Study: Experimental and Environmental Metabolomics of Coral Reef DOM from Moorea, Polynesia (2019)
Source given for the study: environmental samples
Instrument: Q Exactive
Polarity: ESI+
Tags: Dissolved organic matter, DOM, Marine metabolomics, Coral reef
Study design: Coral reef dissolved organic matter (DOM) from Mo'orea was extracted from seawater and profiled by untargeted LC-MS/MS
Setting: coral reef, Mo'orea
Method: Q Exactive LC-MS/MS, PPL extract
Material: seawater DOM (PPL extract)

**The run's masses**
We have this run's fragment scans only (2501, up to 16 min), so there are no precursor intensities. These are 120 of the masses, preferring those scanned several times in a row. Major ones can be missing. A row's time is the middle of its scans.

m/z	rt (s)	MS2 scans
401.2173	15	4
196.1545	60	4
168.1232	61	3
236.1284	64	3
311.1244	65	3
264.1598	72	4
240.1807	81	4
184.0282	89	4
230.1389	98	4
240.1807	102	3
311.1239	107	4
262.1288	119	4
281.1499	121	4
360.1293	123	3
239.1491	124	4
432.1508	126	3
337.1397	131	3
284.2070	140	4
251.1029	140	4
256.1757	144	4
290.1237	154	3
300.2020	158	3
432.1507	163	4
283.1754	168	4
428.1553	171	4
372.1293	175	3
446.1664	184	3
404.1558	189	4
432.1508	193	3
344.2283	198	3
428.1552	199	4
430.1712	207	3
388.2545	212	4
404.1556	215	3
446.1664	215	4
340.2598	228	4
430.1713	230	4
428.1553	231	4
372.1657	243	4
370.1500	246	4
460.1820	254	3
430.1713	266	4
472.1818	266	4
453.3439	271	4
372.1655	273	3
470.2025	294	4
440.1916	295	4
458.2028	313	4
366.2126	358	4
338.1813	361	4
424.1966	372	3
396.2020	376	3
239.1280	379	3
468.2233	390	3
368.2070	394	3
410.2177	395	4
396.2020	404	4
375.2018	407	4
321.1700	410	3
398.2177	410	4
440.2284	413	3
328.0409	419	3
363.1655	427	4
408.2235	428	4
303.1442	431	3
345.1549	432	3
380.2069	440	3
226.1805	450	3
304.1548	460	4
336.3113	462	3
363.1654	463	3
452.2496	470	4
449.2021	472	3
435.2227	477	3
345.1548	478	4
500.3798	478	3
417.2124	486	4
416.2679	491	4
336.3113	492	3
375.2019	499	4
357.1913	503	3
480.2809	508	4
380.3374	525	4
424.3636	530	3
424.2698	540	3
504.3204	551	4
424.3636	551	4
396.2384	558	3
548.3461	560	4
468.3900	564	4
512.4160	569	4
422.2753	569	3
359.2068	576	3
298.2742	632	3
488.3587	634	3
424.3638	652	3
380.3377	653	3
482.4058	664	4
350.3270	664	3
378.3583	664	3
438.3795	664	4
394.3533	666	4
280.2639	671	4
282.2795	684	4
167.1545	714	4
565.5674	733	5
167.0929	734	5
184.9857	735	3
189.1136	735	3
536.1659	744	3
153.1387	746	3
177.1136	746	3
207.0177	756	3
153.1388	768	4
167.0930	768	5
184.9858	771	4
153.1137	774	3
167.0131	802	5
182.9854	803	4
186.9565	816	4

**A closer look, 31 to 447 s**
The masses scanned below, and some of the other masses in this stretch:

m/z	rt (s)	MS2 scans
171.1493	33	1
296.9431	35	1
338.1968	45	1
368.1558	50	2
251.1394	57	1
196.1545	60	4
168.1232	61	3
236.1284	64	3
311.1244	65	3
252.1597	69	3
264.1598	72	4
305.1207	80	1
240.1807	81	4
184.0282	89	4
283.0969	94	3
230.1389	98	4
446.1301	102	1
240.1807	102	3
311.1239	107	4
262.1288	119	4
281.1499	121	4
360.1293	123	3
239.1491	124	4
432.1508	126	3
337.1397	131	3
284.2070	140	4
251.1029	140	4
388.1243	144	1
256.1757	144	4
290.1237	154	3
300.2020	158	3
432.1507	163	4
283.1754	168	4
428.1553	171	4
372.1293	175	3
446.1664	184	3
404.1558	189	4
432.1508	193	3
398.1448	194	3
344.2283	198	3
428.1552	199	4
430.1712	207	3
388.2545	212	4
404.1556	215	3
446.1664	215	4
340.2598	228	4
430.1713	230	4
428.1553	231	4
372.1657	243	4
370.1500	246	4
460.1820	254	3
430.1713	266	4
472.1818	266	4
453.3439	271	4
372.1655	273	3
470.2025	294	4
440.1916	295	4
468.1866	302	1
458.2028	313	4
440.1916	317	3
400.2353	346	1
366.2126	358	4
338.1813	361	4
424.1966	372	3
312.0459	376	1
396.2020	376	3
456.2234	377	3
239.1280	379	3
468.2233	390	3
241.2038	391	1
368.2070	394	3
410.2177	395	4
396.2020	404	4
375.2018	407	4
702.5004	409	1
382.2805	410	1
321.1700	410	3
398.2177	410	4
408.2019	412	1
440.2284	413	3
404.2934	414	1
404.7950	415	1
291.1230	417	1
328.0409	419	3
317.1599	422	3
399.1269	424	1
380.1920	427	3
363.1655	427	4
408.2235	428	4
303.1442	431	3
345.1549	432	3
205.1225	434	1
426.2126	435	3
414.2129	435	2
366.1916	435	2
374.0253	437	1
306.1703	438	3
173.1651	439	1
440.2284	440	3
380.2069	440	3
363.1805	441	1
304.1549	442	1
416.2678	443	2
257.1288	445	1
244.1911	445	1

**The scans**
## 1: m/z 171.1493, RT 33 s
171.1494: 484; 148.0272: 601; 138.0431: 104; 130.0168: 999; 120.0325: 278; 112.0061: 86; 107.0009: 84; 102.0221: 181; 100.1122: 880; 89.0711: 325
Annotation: Ion formula C9H19N2O+; adduct and structure open. A better scan would help confirm this. Much of the strong signal is not assigned to this ion.

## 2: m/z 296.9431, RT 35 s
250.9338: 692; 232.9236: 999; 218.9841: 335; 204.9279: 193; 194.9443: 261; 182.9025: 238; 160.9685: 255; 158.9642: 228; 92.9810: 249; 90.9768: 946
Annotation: Likely inorganic or metal-containing ion.

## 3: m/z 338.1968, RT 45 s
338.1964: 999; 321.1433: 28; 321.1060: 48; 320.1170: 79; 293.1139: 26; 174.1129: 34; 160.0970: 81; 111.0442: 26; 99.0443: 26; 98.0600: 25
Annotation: Best ion formula, uncertain: C18H28NO5+. A better scan would help confirm this.
Ranked candidates for C18H27NO5 [M+H]+:
- Propanidid, CCCOC(=O)Cc1ccc(OCC(=O)N(CC)CC)c(OC)c1: 0.17
- other: 0.83
Peak assignments:
- 98.0600 C5H8NO+
- 99.0443 C5H7O2+
- 111.0442 C6H7O2+
- 160.0970 C7H14NO3+
- 174.1129 C8H16NO3+
- 338.1964 C18H28NO5+ (precursor)

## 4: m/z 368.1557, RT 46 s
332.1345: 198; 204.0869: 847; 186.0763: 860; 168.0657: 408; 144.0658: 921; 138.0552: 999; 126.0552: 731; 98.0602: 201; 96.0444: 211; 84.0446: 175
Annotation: Tentatively CC(=O)NC1C(OC2OC(C)C(O)C(O)C2O)OC(CO)C(O)C1O or a related isomer (C14H25NO10, [M+H]+).
Peak assignments:
- 84.0446 C4H6NO+
- 96.0444 C5H6NO+
- 98.0602 C5H8NO+
- 126.0552 C6H8NO2+
- 138.0552 C7H8NO2+
- 144.0658 C6H10NO3+
- 168.0657 C8H10NO3+
- 186.0763 C8H12NO4+
- 204.0869 C8H14NO5+
- 332.1345 C14H22NO8+ (loss of 2 H2O)

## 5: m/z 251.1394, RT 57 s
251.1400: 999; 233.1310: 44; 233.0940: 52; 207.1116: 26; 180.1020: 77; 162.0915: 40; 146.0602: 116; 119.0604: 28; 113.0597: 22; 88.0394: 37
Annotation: Best ion formula, uncertain: C13H19N2O3+.
Peak assignments:
- 88.0394 C3H6NO2+
- 113.0597 C6H9O2+
- 119.0604 C7H7N2+
- 146.0602 C9H8NO+
- 162.0915 C10H12NO+ (loss of C3H7NO2)
- 180.1020 C10H14NO2+ (loss of C3H5NO)
- 251.1400 C13H19N2O3+ (precursor)

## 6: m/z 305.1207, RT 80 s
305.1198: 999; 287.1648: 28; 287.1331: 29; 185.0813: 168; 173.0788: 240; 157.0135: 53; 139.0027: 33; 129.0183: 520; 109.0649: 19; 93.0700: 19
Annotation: Candidate ion formulas, none certain: C11H22NaO8+ 0.16. Neutral losses: C5H8O4 to 173.0788.

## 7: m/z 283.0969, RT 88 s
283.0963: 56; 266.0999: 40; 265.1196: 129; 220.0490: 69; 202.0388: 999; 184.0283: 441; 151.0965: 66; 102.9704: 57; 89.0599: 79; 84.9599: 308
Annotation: Likely calcium adduct ion: CaC11H19N2O4+.

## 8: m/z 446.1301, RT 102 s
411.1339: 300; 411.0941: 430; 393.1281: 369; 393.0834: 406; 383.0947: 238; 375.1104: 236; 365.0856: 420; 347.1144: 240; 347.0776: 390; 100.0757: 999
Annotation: Best ion formula, uncertain: C18H24NO12+.
Peak assignments:
- 347.0776 C17H15O8+
- 393.0834 C18H17O10+ (loss of 2 H2O + NH3)
- 393.1281 C15H23NO11+•
- 411.0941 C18H19O11+ (loss of H2O + NH3)

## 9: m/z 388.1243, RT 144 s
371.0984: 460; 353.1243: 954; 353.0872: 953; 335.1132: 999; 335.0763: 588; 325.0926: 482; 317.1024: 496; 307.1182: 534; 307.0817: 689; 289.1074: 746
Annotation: Likely formula C16H18O10 ([M+NH4]+, ion C16H22NO10+).
Peak assignments:
- 307.0817 C15H15O7+
- 325.0926 C15H17O8+ (loss of CH5NO2)
- 335.0763 C16H15O8+ (loss of 2 H2O + NH3)
- 353.0872 C16H17O9+ (loss of H2O + NH3)
- 371.0984 C16H19O10+ (loss of NH3)

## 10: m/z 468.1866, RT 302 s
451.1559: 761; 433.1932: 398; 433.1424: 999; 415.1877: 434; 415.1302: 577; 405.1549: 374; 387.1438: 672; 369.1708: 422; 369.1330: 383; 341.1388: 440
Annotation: Likely formula C22H26O10 ([M+NH4]+, ion C22H30NO10+).
Peak assignments:
- 341.1388 C20H21O5+
- 369.1330 C21H21O6+
- 387.1438 C21H23O7+
- 405.1549 C21H25O8+ (loss of CH5NO2)

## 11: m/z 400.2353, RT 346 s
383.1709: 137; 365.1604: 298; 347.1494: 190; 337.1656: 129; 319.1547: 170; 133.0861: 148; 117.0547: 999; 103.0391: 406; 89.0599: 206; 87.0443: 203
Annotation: Best ion formula, uncertain: C20H34NO7+. A better scan would help confirm this.
Peak assignments:
- 87.0443 C4H7O2+
- 89.0599 C4H9O2+
- 103.0391 C4H7O3+
- 117.0547 C5H9O3+
- 133.0861 C6H13O3+
- 319.1547 C18H23O5+
- 337.1656 C18H25O6+

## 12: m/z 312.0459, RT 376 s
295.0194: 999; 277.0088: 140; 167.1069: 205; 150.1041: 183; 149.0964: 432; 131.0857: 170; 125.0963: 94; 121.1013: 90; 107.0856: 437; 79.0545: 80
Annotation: Candidate ion formulas, none certain: C13H15NO4PS+ 0.63; C14H15ClNO3S+ 0.19. Under C13H15NO4PS+: fragment formulas: 295.0194 C13H12O4PS+, 277.0088 C13H10O3PS+, 149.0964 C10H13O+, 131.0857 C10H11+, 121.1013 C9H13+, 107.0856 C8H11+, 79.0545 C6H7+. Neutral losses: NH3 to 295.0194, H2O + NH3 to 277.0088.

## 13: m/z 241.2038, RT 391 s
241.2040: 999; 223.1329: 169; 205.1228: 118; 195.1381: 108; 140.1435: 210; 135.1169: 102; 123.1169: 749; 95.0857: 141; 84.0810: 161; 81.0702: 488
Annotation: Fragments with one fitting formula: 140.1435 C9H18N+, 84.0810 C5H10N+.

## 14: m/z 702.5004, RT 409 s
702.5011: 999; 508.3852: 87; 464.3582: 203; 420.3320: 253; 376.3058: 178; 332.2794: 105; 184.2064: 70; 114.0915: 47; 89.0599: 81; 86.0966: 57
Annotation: Candidate ion formulas, none certain: C34H72NO13+ 0.31. Fragments with one fitting formula: 114.0915 C6H12NO+, 89.0599 C4H9O2+, 86.0966 C5H12N+.

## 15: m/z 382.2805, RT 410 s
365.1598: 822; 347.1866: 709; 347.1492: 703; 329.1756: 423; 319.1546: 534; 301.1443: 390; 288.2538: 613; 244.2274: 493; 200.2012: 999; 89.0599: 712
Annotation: Ion formula C18H40NO7+; adduct and structure open. A better scan would help confirm this. Much of the strong signal is not assigned to this ion.

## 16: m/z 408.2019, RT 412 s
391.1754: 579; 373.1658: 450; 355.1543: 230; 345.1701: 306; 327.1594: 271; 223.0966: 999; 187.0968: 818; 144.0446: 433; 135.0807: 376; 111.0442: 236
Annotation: Ion formula C21H30NO7+; adduct and structure open.
Peak assignments:
- 111.0442 C6H7O2+
- 135.0807 C9H11O+
- 187.0968 C9H15O4+
- 223.0966 C12H15O4+
- 327.1594 C20H23O4+
- 345.1701 C20H25O5+ (loss of CH5NO2)
- 355.1543 C21H23O5+ (loss of 2 H2O + NH3)
- 373.1658 C21H25O6+ (loss of H2O + NH3)
- 391.1754 C21H27O7+ (loss of NH3)

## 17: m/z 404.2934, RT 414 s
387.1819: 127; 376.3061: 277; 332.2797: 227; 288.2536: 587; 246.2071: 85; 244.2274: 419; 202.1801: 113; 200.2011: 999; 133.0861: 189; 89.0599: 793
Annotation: Fragments with one fitting formula: 133.0861 C6H13O3+, 89.0599 C4H9O2+.

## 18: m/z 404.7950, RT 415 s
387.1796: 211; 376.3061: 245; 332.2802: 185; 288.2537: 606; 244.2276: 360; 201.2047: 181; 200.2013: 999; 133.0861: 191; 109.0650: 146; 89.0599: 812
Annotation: Fragments with one fitting formula: 133.0861 C6H13O3+, 109.0650 C7H9O+, 89.0599 C4H9O2+.

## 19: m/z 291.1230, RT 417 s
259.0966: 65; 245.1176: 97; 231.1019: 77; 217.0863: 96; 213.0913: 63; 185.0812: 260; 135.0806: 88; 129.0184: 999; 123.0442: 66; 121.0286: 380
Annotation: Ion formula C16H19O5+; adduct and structure open.
Peak assignments:
- 121.0286 C7H5O2+
- 123.0442 C7H7O2+
- 129.0184 C5H5O4+
- 135.0806 C9H11O+
- 185.0812 C9H13O4+
- 213.0913 C14H13O2+ (loss of C2H6O3)
- 217.0863 C13H13O3+ (loss of C3H6O2)
- 231.1019 C14H15O3+ (loss of C2H4O2)
- 245.1176 C15H17O3+ (loss of CH2O2)
- 259.0966 C15H15O4+ (loss of CH4O)

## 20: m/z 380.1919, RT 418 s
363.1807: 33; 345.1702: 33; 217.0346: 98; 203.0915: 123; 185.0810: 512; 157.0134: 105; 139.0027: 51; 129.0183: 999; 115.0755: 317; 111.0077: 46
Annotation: Likely formula C16H26O9 ([M+NH4]+, ion C16H30NO9+).
Peak assignments:
- 111.0077 C5H3O3+
- 115.0755 C6H11O2+
- 129.0183 C5H5O4+
- 157.0134 C6H5O5+
- 185.0810 C9H13O4+
- 203.0915 C9H15O5+

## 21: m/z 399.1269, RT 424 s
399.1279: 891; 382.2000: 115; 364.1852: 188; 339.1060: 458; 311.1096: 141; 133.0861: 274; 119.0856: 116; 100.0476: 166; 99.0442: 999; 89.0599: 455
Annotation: Best ion formula, uncertain: C16H24NaO10+.
Peak assignments:
- 89.0599 C4H9O2+
- 99.0442 C5H7O2+
- 119.0856 C9H11+
- 133.0861 C6H13O3+
- 311.1096 C13H20NaO7+ (loss of C3H4O3)
- 339.1060 C14H20NaO8+ (loss of C2H4O2)
- 399.1279 C16H24NaO10+ (precursor)

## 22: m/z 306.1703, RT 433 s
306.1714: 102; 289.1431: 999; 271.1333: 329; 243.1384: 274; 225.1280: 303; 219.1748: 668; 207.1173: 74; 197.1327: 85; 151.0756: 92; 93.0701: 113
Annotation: Ion formula C17H24NO4+; adduct and structure open.
Peak assignments:
- 93.0701 C7H9+
- 151.0756 C9H11O2+
- 197.1327 C15H17+
- 207.1173 C16H15+
- 219.1748 C15H23O+ (loss of C2HNO3)
- 225.1280 C16H17O+
- 243.1384 C16H19O2+ (loss of CH5NO2)
- 271.1333 C17H19O3+ (loss of H2O + NH3)
- 289.1431 C17H21O4+ (loss of NH3)
- 306.1714 C17H24NO4+ (precursor)

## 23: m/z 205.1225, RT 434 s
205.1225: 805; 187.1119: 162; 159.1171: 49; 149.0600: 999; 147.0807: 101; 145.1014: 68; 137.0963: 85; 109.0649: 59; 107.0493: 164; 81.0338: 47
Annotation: Ion formula C13H17O2+; adduct and structure open.
Peak assignments:
- 81.0338 C5H5O+
- 107.0493 C7H7O+ (loss of C6H10O)
- 109.0649 C7H9O+ (loss of C6H8O)
- 137.0963 C9H13O+ (loss of C4H4O)
- 145.1014 C11H13+ (loss of C2H4O2)
- 147.0807 C10H11O+ (loss of C3H6O)
- 149.0600 C9H9O2+ (loss of C4H8)
- 159.1171 C12H15+ (loss of CH2O2)
- 187.1119 C13H15O+ (loss of H2O)
- 205.1225 C13H17O2+ (precursor)

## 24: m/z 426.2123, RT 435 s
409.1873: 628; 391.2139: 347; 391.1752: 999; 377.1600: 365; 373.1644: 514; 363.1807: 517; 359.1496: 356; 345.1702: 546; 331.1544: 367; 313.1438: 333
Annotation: Likely formula C21H28O8 ([M+NH4]+, ion C21H32NO8+).
Peak assignments:
- 313.1438 C19H21O4+
- 331.1544 C19H23O5+
- 345.1702 C20H25O5+
- 359.1496 C20H23O6+
- 363.1807 C20H27O6+ (loss of CH5NO2)
- 373.1644 C21H25O6+ (loss of 2 H2O + NH3)
- 377.1600 C20H25O7+
- 391.1752 C21H27O7+ (loss of H2O + NH3)
- 409.1873 C21H29O8+ (loss of NH3)

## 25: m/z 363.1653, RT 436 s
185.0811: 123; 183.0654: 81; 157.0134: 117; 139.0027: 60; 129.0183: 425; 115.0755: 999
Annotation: This mass peaks at the same time as that of scan 20, and together they fit one molecule, C16H26O9, as [M+NH4]+ there and [M+H]+ here. The ion is then C16H27O9+.
Peak assignments:
- 115.0755 C6H11O2+
- 129.0183 C5H5O4+
- 157.0134 C6H5O5+
- 183.0654 C9H11O4+
- 185.0811 C9H13O4+

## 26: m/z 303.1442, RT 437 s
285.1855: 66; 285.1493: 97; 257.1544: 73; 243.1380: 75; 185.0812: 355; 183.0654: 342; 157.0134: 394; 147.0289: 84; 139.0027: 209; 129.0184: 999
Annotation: Likely formula C14H22O7 ([M+H]+, ion C14H23O7+). Class: Carboxylic acids and derivatives.
Peak assignments:
- 129.0184 C5H5O4+
- 147.0289 C5H7O5+
- 157.0134 C6H5O5+
- 183.0654 C9H11O4+
- 185.0812 C9H13O4+

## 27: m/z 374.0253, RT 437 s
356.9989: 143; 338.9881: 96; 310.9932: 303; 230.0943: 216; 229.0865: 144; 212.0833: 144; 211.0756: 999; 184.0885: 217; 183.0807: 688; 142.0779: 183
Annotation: Candidate ion formulas, none certain: C18H13ClNO4S+ 0.53. Under C18H13ClNO4S+: fragment formulas: 356.9989 C18H10ClO4S+, 310.9932 C17H8ClO2S+, 211.0756 C14H11O2+, 183.0807 C13H11O+. Neutral losses: NH3 to 356.9989.

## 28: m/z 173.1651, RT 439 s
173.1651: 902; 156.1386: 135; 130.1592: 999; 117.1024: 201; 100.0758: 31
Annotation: Likely formula C9H20N2O ([M+H]+, ion C9H21N2O+). Class: Organic carbonic acids and derivatives.
Ranked candidates for C9H20N2O [M+H]+:
- 1,1-dibutylurea, CCCCN(CCCC)C(N)=O: 0.46
- other: 0.54
Peak assignments:
- 117.1024 C5H13N2O+ (loss of C4H8)
- 130.1592 C8H20N+ (loss of HNCO)
- 156.1386 C9H18NO+ (loss of NH3)
- 173.1651 C9H21N2O+ (precursor)

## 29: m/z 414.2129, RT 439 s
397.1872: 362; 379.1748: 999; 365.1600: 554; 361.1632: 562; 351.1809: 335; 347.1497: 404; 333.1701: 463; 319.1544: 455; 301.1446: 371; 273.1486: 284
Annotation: Likely formula C20H28O8 ([M+NH4]+, ion C20H32NO8+).
Peak assignments:
- 273.1486 C17H21O3+
- 301.1446 C18H21O4+
- 319.1544 C18H23O5+
- 333.1701 C19H25O5+
- 347.1497 C19H23O6+
- 351.1809 C19H27O6+ (loss of CH5NO2)
- 365.1600 C19H25O7+
- 379.1748 C20H27O7+ (loss of H2O + NH3)
- 397.1872 C20H29O8+ (loss of NH3)

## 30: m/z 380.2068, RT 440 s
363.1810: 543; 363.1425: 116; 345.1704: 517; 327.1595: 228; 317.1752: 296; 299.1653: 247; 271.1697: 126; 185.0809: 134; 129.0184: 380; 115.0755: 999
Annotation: Likely formula C20H26O6 ([M+NH4]+, ion C20H30NO6+).
Peak assignments:
- 115.0755 C6H11O2+
- 129.0184 C5H5O4+
- 185.0809 C9H13O4+
- 271.1697 C18H23O2+
- 299.1653 C19H23O3+
- 317.1752 C19H25O4+ (loss of CH5NO2)
- 327.1595 C20H23O4+ (loss of 2 H2O + NH3)
- 345.1704 C20H25O5+ (loss of H2O + NH3)
- 363.1810 C20H27O6+ (loss of NH3)

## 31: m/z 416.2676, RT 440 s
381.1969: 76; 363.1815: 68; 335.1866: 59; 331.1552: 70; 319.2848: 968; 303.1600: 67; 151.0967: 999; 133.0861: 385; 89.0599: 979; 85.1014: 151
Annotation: Tentatively 2-[2-(2-dodecoxyethoxy)ethoxy]ethyl hydrogen sulfate, CCCCCCCCCCCCOCCOCCOCCOS(=O)(=O)O or a related isomer (C18H38O7S, [M+NH4]+). Class: Organic sulfuric acids and derivatives.
Ranked candidates for C18H38O7S [M+NH4]+:
- 2-[2-(2-dodecoxyethoxy)ethoxy]ethyl hydrogen sulfate, CCCCCCCCCCCCOCCOCCOCCOS(=O)(=O)O: 0.34
- other: 0.66
Peak assignments:
- 85.1014 C6H13+
- 89.0599 C4H9O2+
- 133.0861 C6H13O3+
- 151.0967 C6H15O4+
- 319.2848 C18H39O4+ (loss of H3NO3S)

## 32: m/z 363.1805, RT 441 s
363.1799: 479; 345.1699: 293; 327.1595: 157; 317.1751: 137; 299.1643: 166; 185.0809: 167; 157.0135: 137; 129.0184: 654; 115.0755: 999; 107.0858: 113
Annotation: Appears at about the same time as scan 30, and together they fit one molecule, C20H26O6, as [M+NH4]+ there and [M+H]+ here. The ion is then C20H27O6+.
Peak assignments:
- 107.0858 C8H11+
- 115.0755 C6H11O2+
- 129.0184 C5H5O4+
- 157.0135 C6H5O5+
- 185.0809 C9H13O4+
- 299.1643 C19H23O3+ (loss of CH2O2 + H2O)
- 317.1751 C19H25O4+ (loss of CH2O2)
- 327.1595 C20H23O4+ (loss of 2 H2O)
- 345.1699 C20H25O5+ (loss of H2O)
- 363.1799 C20H27O6+ (precursor)

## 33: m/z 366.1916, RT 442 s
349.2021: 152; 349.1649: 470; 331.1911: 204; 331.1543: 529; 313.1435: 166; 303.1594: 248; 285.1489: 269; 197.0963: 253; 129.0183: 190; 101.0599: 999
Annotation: Candidate ion formulas, none certain: C19H28NO6+ 0.89. Top candidate: [M+NH4]+ of C19H24O6. Under C19H28NO6+: peaks explained: 349.1649 C19H25O6+, 331.1543 C19H23O5+, 313.1435 C19H21O4+, 303.1594 C18H23O4+, 285.1489 C18H21O3+, 197.0963 C14H13O+, 129.0183 C5H5O4+, 101.0599 C5H9O2+. Neutral losses: NH3 to 349.1649, H2O + NH3 to 331.1543.

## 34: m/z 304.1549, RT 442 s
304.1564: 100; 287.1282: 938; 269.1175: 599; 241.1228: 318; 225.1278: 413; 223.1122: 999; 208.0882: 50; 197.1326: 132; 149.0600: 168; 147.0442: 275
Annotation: Likely formula C17H18O4 ([M+NH4]+, ion C17H22NO4+).
Peak assignments:
- 147.0442 C9H7O2+
- 149.0600 C9H9O2+
- 197.1326 C15H17+
- 223.1122 C16H15O+
- 225.1278 C16H17O+ (loss of CH5NO3)
- 241.1228 C16H17O2+ (loss of CH5NO2)
- 269.1175 C17H17O3+ (loss of H2O + NH3)
- 287.1282 C17H19O4+ (loss of NH3)
- 304.1564 C17H22NO4+ (precursor)

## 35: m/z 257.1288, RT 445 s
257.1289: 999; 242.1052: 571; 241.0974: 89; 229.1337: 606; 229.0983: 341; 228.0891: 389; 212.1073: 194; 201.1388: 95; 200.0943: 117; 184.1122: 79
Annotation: Ion formula C15H17N2O2+; adduct and structure open.
Peak assignments:
- 184.1122 C13H14N+ (loss of C2H3NO2)
- 200.0943 C12H12N2O+•
- 201.1388 C13H17N2+ (loss of C2O2)
- 212.1073 C14H14NO+ (loss of CH3NO)
- 228.0891 C13H12N2O2+•
- 229.0983 C13H13N2O2+ (loss of C2H4)
- 229.1337 C14H17N2O+ (loss of CO)
- 241.0974 C14H13N2O2+ (loss of CH4)
- 242.1052 C14H14N2O2+•
- 257.1289 C15H17N2O2+ (precursor)

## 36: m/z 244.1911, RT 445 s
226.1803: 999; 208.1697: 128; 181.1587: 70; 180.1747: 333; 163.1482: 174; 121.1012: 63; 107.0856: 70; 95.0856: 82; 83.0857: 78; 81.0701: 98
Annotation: Likely formula C13H25NO3 ([M+H]+, ion C13H26NO3+). Class: Fatty Acyls.
Ranked candidates for C13H25NO3 [M+H]+:
- 13-amino-13-oxotridecanoic acid, NC(=O)CCCCCCCCCCCC(=O)O (in silico): 0.21
- other: 0.79
Peak assignments:
- 81.0701 C6H9+
- 83.0857 C6H11+
- 95.0856 C7H11+
- 107.0856 C8H11+
- 121.1012 C9H13+
- 163.1482 C12H19+
- 180.1747 C12H22N+ (loss of CH2O2 + H2O)
- 181.1587 C12H21O+ (loss of CH5NO2)
- 208.1697 C13H22NO+ (loss of 2 H2O)
- 226.1803 C13H24NO2+ (loss of H2O)

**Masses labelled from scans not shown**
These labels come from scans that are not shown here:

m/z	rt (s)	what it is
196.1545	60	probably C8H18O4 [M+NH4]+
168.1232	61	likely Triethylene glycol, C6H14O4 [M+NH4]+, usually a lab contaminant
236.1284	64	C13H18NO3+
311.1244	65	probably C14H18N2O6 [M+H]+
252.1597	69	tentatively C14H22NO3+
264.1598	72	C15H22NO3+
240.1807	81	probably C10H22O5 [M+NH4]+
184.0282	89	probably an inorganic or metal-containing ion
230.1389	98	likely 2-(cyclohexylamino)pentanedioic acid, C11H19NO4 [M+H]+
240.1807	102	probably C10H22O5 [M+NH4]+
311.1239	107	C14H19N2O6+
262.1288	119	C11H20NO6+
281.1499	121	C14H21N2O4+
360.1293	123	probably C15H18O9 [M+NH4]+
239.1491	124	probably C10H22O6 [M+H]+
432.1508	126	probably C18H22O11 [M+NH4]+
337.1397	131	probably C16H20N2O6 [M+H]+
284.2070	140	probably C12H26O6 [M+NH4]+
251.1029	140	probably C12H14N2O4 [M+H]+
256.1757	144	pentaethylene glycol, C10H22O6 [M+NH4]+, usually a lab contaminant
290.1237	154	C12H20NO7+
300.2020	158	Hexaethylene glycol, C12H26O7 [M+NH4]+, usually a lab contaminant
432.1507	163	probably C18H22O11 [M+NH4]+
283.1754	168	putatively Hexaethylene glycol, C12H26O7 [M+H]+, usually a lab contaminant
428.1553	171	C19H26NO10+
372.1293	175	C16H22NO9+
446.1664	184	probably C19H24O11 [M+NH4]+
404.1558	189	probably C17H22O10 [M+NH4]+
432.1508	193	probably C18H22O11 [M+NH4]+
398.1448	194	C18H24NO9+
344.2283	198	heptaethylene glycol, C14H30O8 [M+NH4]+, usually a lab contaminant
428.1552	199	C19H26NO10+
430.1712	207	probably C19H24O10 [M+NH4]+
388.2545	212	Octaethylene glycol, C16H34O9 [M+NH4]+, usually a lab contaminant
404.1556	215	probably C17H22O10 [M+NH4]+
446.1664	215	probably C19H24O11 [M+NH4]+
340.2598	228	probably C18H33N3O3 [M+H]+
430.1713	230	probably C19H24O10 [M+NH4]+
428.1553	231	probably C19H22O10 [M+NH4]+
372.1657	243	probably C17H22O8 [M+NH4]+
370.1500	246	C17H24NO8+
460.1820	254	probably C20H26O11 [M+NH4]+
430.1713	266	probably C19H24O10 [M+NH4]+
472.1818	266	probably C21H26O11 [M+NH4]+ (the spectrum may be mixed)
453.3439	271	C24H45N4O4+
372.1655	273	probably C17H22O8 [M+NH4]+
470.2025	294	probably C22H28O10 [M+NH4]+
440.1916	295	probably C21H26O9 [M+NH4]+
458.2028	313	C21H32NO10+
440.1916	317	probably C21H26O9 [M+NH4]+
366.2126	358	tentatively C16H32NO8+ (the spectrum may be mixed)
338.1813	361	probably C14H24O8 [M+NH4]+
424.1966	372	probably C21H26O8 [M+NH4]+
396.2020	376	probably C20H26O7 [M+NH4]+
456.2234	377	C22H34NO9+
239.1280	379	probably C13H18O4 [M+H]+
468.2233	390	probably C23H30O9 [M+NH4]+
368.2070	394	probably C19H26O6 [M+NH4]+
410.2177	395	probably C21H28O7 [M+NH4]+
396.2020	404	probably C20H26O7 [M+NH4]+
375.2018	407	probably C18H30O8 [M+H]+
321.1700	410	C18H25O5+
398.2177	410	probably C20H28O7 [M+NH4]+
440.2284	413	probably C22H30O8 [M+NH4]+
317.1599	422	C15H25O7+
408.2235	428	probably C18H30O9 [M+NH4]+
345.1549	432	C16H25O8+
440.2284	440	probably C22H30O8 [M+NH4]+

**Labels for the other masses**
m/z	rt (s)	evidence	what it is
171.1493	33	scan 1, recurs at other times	probably C9H19N2O+ (the spectrum may be mixed) (perhaps background, or a peak's tail)
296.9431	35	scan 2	probably an inorganic or metal-containing ion
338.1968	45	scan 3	tentatively C18H28NO5+
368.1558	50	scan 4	tentatively CC(=O)NC1C(OC2OC(C)C(O)C(O)C2O)OC(CO)C(O)C1O or an isomer, C14H25NO10 [M+H]+
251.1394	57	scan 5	tentatively C13H19N2O3+
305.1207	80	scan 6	no label
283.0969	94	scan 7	probably a calcium adduct ion
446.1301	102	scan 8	tentatively C18H24NO12+
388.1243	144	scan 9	probably C16H18O10 [M+NH4]+
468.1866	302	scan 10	probably C22H26O10 [M+NH4]+
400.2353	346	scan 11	tentatively C20H34NO7+
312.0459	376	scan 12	no label
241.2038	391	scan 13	no label
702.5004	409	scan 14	no label
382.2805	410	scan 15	probably C18H40NO7+ (the spectrum may be mixed)
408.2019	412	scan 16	C21H30NO7+
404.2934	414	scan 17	no label
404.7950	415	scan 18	no label
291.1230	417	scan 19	C16H19O5+
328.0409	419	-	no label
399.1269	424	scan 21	tentatively C16H24NaO10+
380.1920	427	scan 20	probably C16H26O9 [M+NH4]+
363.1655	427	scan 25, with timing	probably [M+H]+ of the molecule that gives 380.1920 (C16H26O9)
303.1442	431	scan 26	probably C14H22O7 [M+H]+
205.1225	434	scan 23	C13H17O2+
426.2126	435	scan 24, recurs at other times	probably C21H28O8 [M+NH4]+ (perhaps background, or a peak's tail)
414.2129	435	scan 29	probably C20H28O8 [M+NH4]+
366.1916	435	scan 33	no label
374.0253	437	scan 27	no label
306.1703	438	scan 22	C17H24NO4+
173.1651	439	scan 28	probably C9H20N2O [M+H]+
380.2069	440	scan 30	probably C20H26O6 [M+NH4]+
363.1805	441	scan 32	C20H27O6+
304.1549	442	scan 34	probably C17H18O4 [M+NH4]+
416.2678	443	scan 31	tentatively 2-[2-(2-dodecoxyethoxy)ethoxy]ethyl hydrogen sulfate or an isomer, C18H38O7S [M+NH4]+, usually a lab contaminant
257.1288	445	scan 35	C15H17N2O2+
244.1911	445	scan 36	probably C13H25NO3 [M+H]+

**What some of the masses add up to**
- At 427 s, 2 masses probably come from one molecule, C16H26O9: 380.1920 [M+NH4]+ and 363.1655 [M+H]+.